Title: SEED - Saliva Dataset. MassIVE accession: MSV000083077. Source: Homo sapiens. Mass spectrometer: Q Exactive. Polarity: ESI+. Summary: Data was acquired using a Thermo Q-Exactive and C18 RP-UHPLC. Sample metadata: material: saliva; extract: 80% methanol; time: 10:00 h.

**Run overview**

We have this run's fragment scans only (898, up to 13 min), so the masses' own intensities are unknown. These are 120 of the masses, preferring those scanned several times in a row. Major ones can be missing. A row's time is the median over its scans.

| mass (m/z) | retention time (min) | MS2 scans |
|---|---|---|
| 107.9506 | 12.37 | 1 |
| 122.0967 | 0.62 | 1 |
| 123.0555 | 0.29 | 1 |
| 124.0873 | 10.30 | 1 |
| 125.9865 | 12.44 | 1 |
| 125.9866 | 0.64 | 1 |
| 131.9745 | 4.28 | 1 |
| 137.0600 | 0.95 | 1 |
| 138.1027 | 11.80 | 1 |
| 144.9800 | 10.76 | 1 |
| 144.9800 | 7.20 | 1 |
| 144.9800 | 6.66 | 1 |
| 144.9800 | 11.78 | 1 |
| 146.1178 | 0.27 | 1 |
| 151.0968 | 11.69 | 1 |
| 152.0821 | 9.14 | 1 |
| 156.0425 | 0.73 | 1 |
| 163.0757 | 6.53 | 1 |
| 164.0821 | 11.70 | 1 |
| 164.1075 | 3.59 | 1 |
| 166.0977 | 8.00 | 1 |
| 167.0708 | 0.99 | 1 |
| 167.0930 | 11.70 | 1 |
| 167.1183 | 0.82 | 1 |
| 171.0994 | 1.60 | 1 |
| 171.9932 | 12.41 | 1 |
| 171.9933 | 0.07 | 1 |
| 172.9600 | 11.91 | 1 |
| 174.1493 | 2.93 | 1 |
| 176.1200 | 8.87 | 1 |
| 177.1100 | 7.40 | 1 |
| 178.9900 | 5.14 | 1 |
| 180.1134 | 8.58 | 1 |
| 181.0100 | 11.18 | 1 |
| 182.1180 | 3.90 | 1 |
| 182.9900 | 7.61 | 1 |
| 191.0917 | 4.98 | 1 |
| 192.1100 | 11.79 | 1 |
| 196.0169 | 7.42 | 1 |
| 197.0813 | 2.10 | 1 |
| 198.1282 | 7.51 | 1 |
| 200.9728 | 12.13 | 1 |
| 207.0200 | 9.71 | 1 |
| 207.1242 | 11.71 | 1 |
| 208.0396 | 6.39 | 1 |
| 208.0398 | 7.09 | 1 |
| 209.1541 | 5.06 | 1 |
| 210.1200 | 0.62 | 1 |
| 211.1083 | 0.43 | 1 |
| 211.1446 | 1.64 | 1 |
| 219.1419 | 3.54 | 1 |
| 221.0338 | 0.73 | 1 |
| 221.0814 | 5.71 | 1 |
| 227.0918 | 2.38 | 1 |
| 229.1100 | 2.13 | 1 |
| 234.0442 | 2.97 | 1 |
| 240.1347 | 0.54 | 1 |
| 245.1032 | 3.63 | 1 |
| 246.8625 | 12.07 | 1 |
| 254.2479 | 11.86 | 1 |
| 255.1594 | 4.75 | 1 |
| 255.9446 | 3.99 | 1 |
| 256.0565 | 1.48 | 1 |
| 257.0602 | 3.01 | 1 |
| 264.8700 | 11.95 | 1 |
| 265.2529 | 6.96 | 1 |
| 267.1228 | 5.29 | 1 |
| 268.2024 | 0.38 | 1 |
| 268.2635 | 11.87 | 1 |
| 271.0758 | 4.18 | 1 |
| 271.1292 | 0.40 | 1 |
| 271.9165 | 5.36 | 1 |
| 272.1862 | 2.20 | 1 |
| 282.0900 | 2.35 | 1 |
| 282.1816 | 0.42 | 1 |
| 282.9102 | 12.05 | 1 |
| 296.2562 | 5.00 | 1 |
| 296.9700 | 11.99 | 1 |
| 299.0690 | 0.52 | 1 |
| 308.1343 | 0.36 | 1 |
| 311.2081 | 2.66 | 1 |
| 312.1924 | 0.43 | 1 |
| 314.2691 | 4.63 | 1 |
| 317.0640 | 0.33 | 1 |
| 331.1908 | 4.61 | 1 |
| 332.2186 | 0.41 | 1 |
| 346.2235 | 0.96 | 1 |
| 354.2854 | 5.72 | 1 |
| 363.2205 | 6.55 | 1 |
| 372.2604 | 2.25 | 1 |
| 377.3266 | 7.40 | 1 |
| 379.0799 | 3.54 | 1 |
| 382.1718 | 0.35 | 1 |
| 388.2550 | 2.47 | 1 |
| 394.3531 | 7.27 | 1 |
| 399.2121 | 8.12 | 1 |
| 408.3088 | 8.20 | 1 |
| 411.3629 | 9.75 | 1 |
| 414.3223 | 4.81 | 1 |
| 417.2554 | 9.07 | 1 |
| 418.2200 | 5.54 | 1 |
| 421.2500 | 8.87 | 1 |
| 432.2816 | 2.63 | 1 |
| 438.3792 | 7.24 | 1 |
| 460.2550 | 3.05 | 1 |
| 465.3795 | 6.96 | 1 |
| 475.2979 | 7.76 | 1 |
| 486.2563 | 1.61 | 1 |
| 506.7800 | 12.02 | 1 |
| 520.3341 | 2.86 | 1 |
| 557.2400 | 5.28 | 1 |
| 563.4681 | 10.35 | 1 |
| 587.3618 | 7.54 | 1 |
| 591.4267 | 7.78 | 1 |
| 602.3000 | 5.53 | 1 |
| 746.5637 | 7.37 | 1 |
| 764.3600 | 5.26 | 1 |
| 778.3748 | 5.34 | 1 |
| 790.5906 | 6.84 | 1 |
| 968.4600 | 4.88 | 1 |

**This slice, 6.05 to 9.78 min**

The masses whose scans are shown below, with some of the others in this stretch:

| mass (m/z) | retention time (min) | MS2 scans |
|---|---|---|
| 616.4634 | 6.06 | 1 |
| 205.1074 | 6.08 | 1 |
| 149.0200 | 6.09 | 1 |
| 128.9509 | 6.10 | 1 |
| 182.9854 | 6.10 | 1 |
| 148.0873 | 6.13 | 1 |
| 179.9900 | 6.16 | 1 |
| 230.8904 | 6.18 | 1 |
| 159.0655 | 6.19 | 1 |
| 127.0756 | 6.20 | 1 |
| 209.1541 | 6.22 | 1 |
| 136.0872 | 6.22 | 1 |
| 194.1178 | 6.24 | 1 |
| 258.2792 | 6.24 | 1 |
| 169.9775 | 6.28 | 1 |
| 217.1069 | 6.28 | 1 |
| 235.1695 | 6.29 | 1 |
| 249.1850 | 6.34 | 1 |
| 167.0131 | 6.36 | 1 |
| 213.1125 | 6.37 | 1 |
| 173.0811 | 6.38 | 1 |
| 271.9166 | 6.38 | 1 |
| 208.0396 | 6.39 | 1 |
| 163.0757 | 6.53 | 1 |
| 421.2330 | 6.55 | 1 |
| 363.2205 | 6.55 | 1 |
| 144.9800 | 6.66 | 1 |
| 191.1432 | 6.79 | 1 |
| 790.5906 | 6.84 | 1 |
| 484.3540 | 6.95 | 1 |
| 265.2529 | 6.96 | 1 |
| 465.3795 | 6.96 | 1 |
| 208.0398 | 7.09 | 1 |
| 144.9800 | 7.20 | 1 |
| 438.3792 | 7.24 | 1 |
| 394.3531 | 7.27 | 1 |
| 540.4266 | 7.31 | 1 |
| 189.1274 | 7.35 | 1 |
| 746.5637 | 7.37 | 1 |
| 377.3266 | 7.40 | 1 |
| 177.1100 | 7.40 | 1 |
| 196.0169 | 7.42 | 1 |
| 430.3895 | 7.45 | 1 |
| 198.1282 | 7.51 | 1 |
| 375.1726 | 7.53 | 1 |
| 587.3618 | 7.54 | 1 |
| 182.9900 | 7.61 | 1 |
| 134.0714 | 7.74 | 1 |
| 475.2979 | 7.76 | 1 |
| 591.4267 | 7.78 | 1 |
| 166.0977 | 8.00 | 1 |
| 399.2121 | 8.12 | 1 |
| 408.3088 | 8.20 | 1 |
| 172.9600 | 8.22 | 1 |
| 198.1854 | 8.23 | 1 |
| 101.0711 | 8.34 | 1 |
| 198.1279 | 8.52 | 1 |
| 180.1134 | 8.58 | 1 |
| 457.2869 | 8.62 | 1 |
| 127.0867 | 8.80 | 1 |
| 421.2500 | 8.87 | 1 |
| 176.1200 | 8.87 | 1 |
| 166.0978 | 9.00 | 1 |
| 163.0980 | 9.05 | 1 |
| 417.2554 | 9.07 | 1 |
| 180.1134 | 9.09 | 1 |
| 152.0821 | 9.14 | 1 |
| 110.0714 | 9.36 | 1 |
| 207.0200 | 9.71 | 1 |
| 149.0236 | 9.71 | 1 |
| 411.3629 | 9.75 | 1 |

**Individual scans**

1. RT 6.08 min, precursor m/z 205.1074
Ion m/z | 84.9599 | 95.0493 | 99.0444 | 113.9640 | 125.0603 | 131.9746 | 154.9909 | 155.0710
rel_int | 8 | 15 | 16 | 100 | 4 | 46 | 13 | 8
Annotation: The ion is C9H17O5+. A better scan would help confirm this. Some main peaks are unassigned, so the spectrum may be mixed.

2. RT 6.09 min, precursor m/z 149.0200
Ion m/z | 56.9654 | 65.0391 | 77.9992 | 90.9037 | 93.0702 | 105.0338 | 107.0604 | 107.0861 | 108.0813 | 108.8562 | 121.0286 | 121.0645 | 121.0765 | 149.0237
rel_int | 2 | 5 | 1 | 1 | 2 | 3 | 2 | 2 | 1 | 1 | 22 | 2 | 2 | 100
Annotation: Low-mass fragments fit 65.0391 C5H5+. No formula scored well. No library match.

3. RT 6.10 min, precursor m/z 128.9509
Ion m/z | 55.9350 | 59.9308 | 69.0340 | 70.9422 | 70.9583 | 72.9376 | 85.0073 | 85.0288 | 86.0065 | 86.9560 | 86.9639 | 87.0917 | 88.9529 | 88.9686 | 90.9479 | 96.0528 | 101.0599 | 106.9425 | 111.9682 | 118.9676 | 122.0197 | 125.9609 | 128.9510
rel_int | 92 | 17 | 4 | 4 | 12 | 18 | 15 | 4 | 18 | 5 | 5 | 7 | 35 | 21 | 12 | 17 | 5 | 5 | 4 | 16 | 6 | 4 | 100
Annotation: Reads as inorganic or metal-containing ion. Estimated probability 0.80.

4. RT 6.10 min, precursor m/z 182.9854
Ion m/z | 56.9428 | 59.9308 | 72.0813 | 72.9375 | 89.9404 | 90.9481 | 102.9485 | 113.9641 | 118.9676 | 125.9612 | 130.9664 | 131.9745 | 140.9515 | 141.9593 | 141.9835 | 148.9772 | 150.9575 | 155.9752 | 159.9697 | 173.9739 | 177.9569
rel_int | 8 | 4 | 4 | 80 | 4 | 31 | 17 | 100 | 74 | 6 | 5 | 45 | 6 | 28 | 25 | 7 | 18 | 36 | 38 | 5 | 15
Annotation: Reads as inorganic or metal-containing ion. Estimated probability 0.80.

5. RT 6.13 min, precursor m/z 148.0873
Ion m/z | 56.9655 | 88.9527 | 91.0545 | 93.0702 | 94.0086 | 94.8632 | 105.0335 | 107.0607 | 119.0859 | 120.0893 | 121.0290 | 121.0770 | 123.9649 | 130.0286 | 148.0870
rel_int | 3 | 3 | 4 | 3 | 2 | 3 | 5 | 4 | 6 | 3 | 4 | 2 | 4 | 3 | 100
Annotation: The ion is C8H10N3+. A better scan would help confirm this.

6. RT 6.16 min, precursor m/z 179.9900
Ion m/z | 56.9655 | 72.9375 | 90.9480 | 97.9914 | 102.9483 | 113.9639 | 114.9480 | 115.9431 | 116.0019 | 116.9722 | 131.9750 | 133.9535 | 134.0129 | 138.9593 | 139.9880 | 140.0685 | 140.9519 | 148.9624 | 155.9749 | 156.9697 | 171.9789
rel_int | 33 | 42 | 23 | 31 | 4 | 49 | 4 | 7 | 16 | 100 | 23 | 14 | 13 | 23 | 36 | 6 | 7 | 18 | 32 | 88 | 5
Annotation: Reads as inorganic or metal-containing ion. Estimated probability 0.80.

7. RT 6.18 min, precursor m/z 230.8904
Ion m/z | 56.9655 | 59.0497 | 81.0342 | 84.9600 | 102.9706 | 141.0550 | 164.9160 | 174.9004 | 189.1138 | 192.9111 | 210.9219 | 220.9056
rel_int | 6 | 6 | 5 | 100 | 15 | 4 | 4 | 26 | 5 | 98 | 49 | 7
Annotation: Reads as inorganic or metal-containing ion. Estimated probability 0.80.

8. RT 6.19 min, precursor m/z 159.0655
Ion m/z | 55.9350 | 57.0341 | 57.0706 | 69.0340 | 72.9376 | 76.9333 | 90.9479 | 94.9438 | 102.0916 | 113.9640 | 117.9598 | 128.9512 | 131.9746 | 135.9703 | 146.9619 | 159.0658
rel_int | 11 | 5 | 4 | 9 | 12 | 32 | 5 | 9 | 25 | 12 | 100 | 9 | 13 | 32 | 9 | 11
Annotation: The ion is C7H11O4+. A better scan would help confirm this. Some main peaks are unassigned, so the spectrum may be mixed.

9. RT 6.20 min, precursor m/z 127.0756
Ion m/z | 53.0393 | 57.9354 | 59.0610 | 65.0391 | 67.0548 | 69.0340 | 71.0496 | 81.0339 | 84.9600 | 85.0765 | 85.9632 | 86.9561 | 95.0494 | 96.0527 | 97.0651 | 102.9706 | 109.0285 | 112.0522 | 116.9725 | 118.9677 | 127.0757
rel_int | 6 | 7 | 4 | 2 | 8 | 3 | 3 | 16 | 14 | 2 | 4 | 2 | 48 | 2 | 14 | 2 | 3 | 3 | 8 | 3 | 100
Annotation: Likely formula C7H10O2 ([M+H]+, ion C7H11O2+). Estimated probability 0.75.
Peak formulas, by exact mass: 127.0757: C7H11O2+ (precursor); 97.0651: C6H9O+ (loss of CH2O); 95.0494: C6H7O+ (loss of CH4O); 81.0339: C5H5O+ (loss of C2H6O); 71.0496: C4H7O+ (loss of C3H4O); 69.0340: C4H5O+ (loss of C3H6O); 67.0548: C5H7+ (loss of C2H4O2); 65.0391: C5H5+ (loss of C2H6O2); 53.0393: C4H5+ (loss of C3H6O2)

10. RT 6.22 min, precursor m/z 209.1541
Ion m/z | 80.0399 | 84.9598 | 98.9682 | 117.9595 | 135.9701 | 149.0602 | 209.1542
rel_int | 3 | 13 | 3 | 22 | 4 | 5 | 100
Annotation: Reads as inorganic or metal-containing ion. Estimated probability 0.80.

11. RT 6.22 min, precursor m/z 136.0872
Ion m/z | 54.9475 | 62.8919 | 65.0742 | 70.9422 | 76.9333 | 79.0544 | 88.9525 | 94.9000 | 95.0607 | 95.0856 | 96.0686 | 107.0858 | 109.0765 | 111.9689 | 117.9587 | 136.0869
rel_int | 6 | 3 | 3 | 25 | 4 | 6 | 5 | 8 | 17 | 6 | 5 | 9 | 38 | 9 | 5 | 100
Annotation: The ion is C7H10N3+. A better scan would help confirm this.

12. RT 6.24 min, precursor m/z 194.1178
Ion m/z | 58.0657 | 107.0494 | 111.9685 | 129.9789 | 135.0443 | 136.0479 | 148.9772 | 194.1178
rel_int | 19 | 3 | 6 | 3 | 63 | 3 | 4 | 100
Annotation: [M]+ of C11H16NO2; best candidate, uncertain: (4-carboxyphenyl)methyl-trimethylazanium, C[N+](C)(C)Cc1ccc(C(=O)O)cc1. Estimated probability 0.58.
Candidates for C11H16NO2 [M]+, with the chance of each: 58% (4-carboxyphenyl)methyl-trimethylazanium, C[N+](C)(C)Cc1ccc(C(=O)O)cc1; 6% (3-carboxyphenyl)methyl-trimethylazanium, C[N+](C)(C)Cc1cccc(C(=O)O)c1; 36% none of these
Peak formulas, by exact mass: 194.1178: C11H16NO2+ (precursor); 135.0443: C8H7O2+ (loss of C3H9N); 107.0494: C7H7O+ (loss of C4H9NO); 58.0657: C3H8N+

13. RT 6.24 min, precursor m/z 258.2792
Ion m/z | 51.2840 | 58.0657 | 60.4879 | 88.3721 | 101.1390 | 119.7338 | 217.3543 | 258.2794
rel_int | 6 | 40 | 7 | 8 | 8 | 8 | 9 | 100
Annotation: Tentative composition C16H36NO+. A better scan would help confirm this.

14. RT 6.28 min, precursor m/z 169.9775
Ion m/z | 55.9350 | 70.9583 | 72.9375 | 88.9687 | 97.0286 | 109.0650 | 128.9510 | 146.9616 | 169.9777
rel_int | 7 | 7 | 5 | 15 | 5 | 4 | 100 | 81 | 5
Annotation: Reads as inorganic or metal-containing ion. Estimated probability 0.80.

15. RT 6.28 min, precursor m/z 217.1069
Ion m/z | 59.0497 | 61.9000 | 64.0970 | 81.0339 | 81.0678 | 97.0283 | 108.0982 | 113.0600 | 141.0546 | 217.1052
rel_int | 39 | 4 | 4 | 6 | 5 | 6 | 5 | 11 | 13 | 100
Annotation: Low-mass fragments fit 113.0600 C6H9O2+, 97.0283 C5H5O2+, 81.0339 C5H5O+, 59.0497 C3H7O+. No formula scored well. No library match.

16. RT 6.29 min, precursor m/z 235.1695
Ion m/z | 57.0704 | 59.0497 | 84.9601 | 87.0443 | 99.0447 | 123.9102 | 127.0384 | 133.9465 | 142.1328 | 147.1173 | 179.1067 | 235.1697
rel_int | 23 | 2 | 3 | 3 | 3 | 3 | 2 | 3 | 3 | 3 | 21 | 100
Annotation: [M+H]+ of C15H22O2, probably 3,5-Ditert-butyl-4-hydroxybenzaldehyde, CC(C)(C)c1cc(C=O)cc(C(C)(C)C)c1O. Estimated probability 0.76.
Candidates for C15H22O2 [M+H]+, with the chance of each: 76% 3,5-Ditert-butyl-4-hydroxybenzaldehyde, CC(C)(C)c1cc(C=O)cc(C(C)(C)C)c1O; 12% 3,5-Di-tert-butylsalicylaldehyde, CC(C)(C)c1cc(C=O)c(O)c(C(C)(C)C)c1; 12% none of these
Peak formulas, by exact mass: 235.1697: C15H23O2+ (precursor); 179.1067: C11H15O2+ from *c1cc(C=O)cc(C(C)(C)C)c1O; 147.1173: C11H15+ (loss of C4H8O2); 99.0447: C5H7O2+; 87.0443: C4H7O2+; 59.0497: C3H7O+; 57.0704: C4H9+ from *C(C)(C)C

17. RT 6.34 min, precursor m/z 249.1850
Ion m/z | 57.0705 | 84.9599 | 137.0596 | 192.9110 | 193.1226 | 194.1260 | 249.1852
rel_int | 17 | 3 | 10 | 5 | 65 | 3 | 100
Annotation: [M+H]+ of C16H24O2, probably 3',5'-Bis(tert-butyl)-4'-hydroxyacetophenone, CC(=O)c1cc(C(C)(C)C)c(O)c(C(C)(C)C)c1. Estimated probability 0.75.
Candidates for C16H24O2 [M+H]+, with the chance of each: 75% 3',5'-Bis(tert-butyl)-4'-hydroxyacetophenone, CC(=O)c1cc(C(C)(C)C)c(O)c(C(C)(C)C)c1; 3% 1-(3,5-ditert-butyl-2-hydroxyphenyl)ethanone, CC(=O)c1cc(C(C)(C)C)cc(C(C)(C)C)c1O; 3% 7-tert-butyl-2,2,8-trimethyl-3,4-dihydrochromen-6-ol, Cc1c2c(cc(O)c1C(C)(C)C)CCC(C)(C)O2; 19% none of these
Peak formulas, by exact mass: 249.1852: C16H25O2+ (precursor); 193.1226: C12H17O2+ from *c1cc(C(C)=O)cc(C(C)(C)C)c1O; 137.0596: C8H9O2+; 57.0705: C4H9+ from *C(C)(C)C

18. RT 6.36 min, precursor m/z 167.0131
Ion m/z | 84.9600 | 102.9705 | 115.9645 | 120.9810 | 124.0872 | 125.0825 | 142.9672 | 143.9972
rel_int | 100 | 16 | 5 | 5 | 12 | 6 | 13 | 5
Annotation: Reads as inorganic or metal-containing ion. Estimated probability 0.80.

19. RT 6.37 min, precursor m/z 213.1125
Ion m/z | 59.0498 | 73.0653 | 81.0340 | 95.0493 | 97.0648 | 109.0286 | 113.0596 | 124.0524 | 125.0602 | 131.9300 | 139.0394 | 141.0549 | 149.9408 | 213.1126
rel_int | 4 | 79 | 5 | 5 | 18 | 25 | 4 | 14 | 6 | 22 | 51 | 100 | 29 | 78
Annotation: Likely formula C11H16O4 ([M+H]+, ion C11H17O4+). Estimated probability 0.85.
Peak formulas, by exact mass: 213.1126: C11H17O4+ (precursor); 141.0549: C7H9O3+ (loss of C4H8O); 139.0394: C7H7O3+ (loss of C4H10O); 125.0602: C7H9O2+ (loss of C4H8O2); 124.0524: C7H8O2+•; 113.0596: C6H9O2+; 109.0286: C6H5O2+; 97.0648: C6H9O+; 95.0493: C6H7O+; 81.0340: C5H5O+; 73.0653: C4H9O+; 59.0498: C3H7O+

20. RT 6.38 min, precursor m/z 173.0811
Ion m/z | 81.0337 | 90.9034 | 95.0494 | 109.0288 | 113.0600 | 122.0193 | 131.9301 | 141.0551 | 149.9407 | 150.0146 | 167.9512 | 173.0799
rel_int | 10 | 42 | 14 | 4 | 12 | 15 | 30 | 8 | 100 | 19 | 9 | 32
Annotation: The ion is C8H13O4+. A better scan would help confirm this. Some main peaks are unassigned, so the spectrum may be mixed.

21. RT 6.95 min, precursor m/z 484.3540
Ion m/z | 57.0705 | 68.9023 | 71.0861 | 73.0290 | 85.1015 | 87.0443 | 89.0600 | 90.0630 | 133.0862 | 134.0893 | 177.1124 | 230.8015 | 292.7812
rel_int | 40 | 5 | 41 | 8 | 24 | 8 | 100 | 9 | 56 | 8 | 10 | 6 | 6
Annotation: Low-mass fragments fit 133.0862 C6H13O3+, 89.0600 C4H9O2+, 87.0443 C4H7O2+, 85.1015 C6H13+, 73.0290 C3H5O2+, 71.0861 C5H11+, 57.0705 C4H9+. Often a marker: 133.0862 (polyethylene glycol unit), 89.0600 (polyethylene glycol unit); isomers are possible. No formula scored well. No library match.

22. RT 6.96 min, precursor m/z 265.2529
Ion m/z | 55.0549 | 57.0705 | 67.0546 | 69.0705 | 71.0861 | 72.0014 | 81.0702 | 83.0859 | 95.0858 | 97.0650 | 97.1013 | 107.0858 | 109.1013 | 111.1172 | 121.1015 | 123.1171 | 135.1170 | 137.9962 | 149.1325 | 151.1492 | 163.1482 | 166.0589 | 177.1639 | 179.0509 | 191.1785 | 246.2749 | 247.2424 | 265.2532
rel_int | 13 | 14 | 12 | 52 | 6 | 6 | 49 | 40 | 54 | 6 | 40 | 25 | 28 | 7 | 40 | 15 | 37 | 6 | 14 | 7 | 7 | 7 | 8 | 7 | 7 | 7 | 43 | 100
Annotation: Lipid FA 18:1 (C18H34O2, [M+H-H2O]+), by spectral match. Compound class: fatty acid.
Peak formulas, by exact mass: 265.2532: C18H33O+ (precursor); 247.2424: C18H31+ (loss of H2O); 177.1639: C13H21+ (loss of C5H12O); 163.1482: C12H19+; 151.1492: C11H19+; 149.1325: C11H17+; 135.1170: C10H15+; 123.1171: C9H15+; 121.1015: C9H13+; 111.1172: C8H15+; 109.1013: C8H13+; 107.0858: C8H11+; 97.1013: C7H13+; 97.0650: C6H9O+; 95.0858: C7H11+; 83.0859: C6H11+; 81.0702: C6H9+; 71.0861: C5H11+; 69.0705: C5H9+; 67.0546: C5H7+; 57.0705: C4H9+; 55.0549: C4H7+

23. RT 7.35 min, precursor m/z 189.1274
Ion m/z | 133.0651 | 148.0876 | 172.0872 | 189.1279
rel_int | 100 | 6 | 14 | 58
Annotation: The ion is C13H17O+. Estimated probability 0.99.
Peak formulas, by exact mass: 189.1279: C13H17O+ (precursor); 133.0651: C9H9O+ (loss of C4H8)

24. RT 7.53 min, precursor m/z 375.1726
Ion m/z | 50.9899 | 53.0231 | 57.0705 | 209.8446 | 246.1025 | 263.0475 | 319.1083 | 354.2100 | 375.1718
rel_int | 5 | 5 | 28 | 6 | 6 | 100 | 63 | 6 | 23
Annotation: Tentative composition C21H28O4P+. Estimated probability 0.70.
Candidates for C21H27O4P [M+H]+, with the chance of each: 18% CC(C)(C)c1ccc2c(c1)Cc1cc(C(C)(C)C)ccc1OP(=O)(O)O2; 3% CC(C)(C)c1cc(CP2(=O)Oc3ccccc3O2)cc(C(C)(C)C)c1O; 79% none of these
Peak formulas, by exact mass: 375.1718: C21H28O4P+ (precursor); 263.0475: C13H12O4P+; 57.0705: C4H9+

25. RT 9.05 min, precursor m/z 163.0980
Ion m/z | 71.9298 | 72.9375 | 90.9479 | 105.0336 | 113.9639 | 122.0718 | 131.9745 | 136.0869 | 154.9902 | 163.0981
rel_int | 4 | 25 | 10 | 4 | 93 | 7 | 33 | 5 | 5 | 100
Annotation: Low-mass fragments fit 136.0869 C7H10N3+, 122.0718 C6H8N3+. No formula scored well. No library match.

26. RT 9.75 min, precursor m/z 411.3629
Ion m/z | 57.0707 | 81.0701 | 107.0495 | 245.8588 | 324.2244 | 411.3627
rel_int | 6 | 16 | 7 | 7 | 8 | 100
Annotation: Tentative composition C29H47O+. Estimated probability 0.89.
Candidates for C29H46O [M+H]+, with the chance of each: 37% Stigmasta-3,5-dien-7-one, CCC(CCC(C)C1CCC2C3C(=O)C=C4C=CCCC4(C)C3CCC12C)C(C)C; 5% 4-[4-[4-(4-pentylcyclohexyl)cyclohexyl]cyclohexyl]phenol, CCCCCC1CCC(C2CCC(C3CCC(c4ccc(O)cc4)CC3)CC2)CC1; 5% CCCCCCC1CCC(C(CC2CC=CCC2)c2ccc(OCCC)cc2)CC1; 4% CCCCCC1CCC(C2CCC3CC(c4ccc(OCC)cc4)CCC3C2)CC1; 49% none of these
Peak formulas, by exact mass: 411.3627: C29H47O+ (precursor); 107.0495: C7H7O+; 81.0701: C6H9+; 57.0707: C4H9+

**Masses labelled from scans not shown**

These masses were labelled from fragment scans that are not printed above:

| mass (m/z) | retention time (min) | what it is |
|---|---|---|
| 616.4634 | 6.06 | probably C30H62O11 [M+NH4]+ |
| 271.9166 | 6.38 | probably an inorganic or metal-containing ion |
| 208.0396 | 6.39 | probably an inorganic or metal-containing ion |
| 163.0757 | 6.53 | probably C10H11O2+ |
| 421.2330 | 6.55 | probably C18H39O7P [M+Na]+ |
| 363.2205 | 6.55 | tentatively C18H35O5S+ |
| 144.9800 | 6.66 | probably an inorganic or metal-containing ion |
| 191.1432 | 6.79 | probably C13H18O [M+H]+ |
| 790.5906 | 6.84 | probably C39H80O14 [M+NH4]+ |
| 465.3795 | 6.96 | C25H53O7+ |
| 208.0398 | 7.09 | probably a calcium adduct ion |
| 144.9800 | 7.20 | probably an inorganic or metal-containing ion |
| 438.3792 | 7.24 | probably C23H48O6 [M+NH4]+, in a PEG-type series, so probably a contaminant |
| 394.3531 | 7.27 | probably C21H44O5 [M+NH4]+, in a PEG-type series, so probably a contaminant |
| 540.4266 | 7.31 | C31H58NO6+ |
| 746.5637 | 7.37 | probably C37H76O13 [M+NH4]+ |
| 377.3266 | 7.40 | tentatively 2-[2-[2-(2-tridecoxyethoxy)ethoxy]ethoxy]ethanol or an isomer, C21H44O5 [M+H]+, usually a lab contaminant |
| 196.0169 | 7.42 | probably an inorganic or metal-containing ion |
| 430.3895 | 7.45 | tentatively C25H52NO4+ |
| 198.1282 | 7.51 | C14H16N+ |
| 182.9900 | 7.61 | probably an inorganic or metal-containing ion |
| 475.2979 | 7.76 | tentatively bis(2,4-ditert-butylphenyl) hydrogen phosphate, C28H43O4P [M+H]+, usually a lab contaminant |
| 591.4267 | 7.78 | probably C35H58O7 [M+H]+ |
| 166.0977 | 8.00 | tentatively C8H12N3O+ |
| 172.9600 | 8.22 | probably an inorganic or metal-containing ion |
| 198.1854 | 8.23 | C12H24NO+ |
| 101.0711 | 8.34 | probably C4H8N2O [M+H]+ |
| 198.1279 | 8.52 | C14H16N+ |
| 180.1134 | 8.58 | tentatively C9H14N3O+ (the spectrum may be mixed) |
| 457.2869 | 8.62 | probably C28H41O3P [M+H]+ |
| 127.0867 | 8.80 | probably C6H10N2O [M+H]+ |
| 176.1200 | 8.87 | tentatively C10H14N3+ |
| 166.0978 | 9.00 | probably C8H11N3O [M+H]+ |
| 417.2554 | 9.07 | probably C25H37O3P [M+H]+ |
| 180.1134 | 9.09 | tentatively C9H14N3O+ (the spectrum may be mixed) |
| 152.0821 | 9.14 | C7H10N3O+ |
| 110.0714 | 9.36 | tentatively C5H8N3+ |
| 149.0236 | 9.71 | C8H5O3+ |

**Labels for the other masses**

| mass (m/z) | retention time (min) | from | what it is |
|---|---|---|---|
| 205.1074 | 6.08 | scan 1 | probably C9H17O5+ (the spectrum may be mixed) |
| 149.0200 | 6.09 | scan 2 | unassigned |
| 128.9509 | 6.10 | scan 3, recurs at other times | probably an inorganic or metal-containing ion (perhaps background, or a peak's tail) |
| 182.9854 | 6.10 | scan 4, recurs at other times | probably an inorganic or metal-containing ion (perhaps background, or a peak's tail) |
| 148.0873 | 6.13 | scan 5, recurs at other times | probably C8H10N3+ (perhaps background, or a peak's tail) |
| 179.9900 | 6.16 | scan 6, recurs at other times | probably an inorganic or metal-containing ion (perhaps background, or a peak's tail) |
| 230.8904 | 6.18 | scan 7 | probably an inorganic or metal-containing ion |
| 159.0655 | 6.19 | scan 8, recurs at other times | probably C7H11O4+ (the spectrum may be mixed) (perhaps background, or a peak's tail) |
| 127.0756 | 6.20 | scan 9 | probably C7H10O2 [M+H]+ |
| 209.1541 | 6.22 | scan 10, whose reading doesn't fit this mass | unassigned |
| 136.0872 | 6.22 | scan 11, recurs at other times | probably C7H10N3+ (perhaps background, or a peak's tail) |
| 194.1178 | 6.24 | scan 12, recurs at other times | tentatively (4-carboxyphenyl)methyl-trimethylazanium, C11H16NO2 [M]+, usually a lab contaminant (perhaps background, or a peak's tail) |
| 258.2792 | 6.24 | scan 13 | tentatively C16H36NO+ |
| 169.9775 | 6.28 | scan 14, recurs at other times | probably an inorganic or metal-containing ion (perhaps background, or a peak's tail) |
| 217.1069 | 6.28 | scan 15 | unassigned |
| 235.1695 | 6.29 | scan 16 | likely 3,5-Ditert-butyl-4-hydroxybenzaldehyde, C15H22O2 [M+H]+, usually a lab contaminant |
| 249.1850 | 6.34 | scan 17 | likely 3',5'-Bis(tert-butyl)-4'-hydroxyacetophenone, C16H24O2 [M+H]+, usually a lab contaminant |
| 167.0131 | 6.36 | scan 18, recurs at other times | probably an inorganic or metal-containing ion (perhaps background, or a peak's tail) |
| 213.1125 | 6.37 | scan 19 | probably C11H16O4 [M+H]+ |
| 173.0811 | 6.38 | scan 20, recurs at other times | probably C8H13O4+ (the spectrum may be mixed) (perhaps background, or a peak's tail) |
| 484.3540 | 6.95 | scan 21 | unassigned |
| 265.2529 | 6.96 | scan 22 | putatively FA 18:1, C18H34O2 [M+H-H2O]+ |
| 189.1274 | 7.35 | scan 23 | C13H17O+ |
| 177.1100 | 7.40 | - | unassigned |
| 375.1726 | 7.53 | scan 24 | tentatively C21H28O4P+ |
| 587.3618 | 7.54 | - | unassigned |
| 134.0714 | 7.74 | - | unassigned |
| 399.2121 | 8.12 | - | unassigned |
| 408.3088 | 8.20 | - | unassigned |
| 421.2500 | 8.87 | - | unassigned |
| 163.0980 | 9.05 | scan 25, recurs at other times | unassigned (perhaps background, or a peak's tail) |
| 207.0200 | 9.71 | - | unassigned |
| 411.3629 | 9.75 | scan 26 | tentatively C29H47O+ |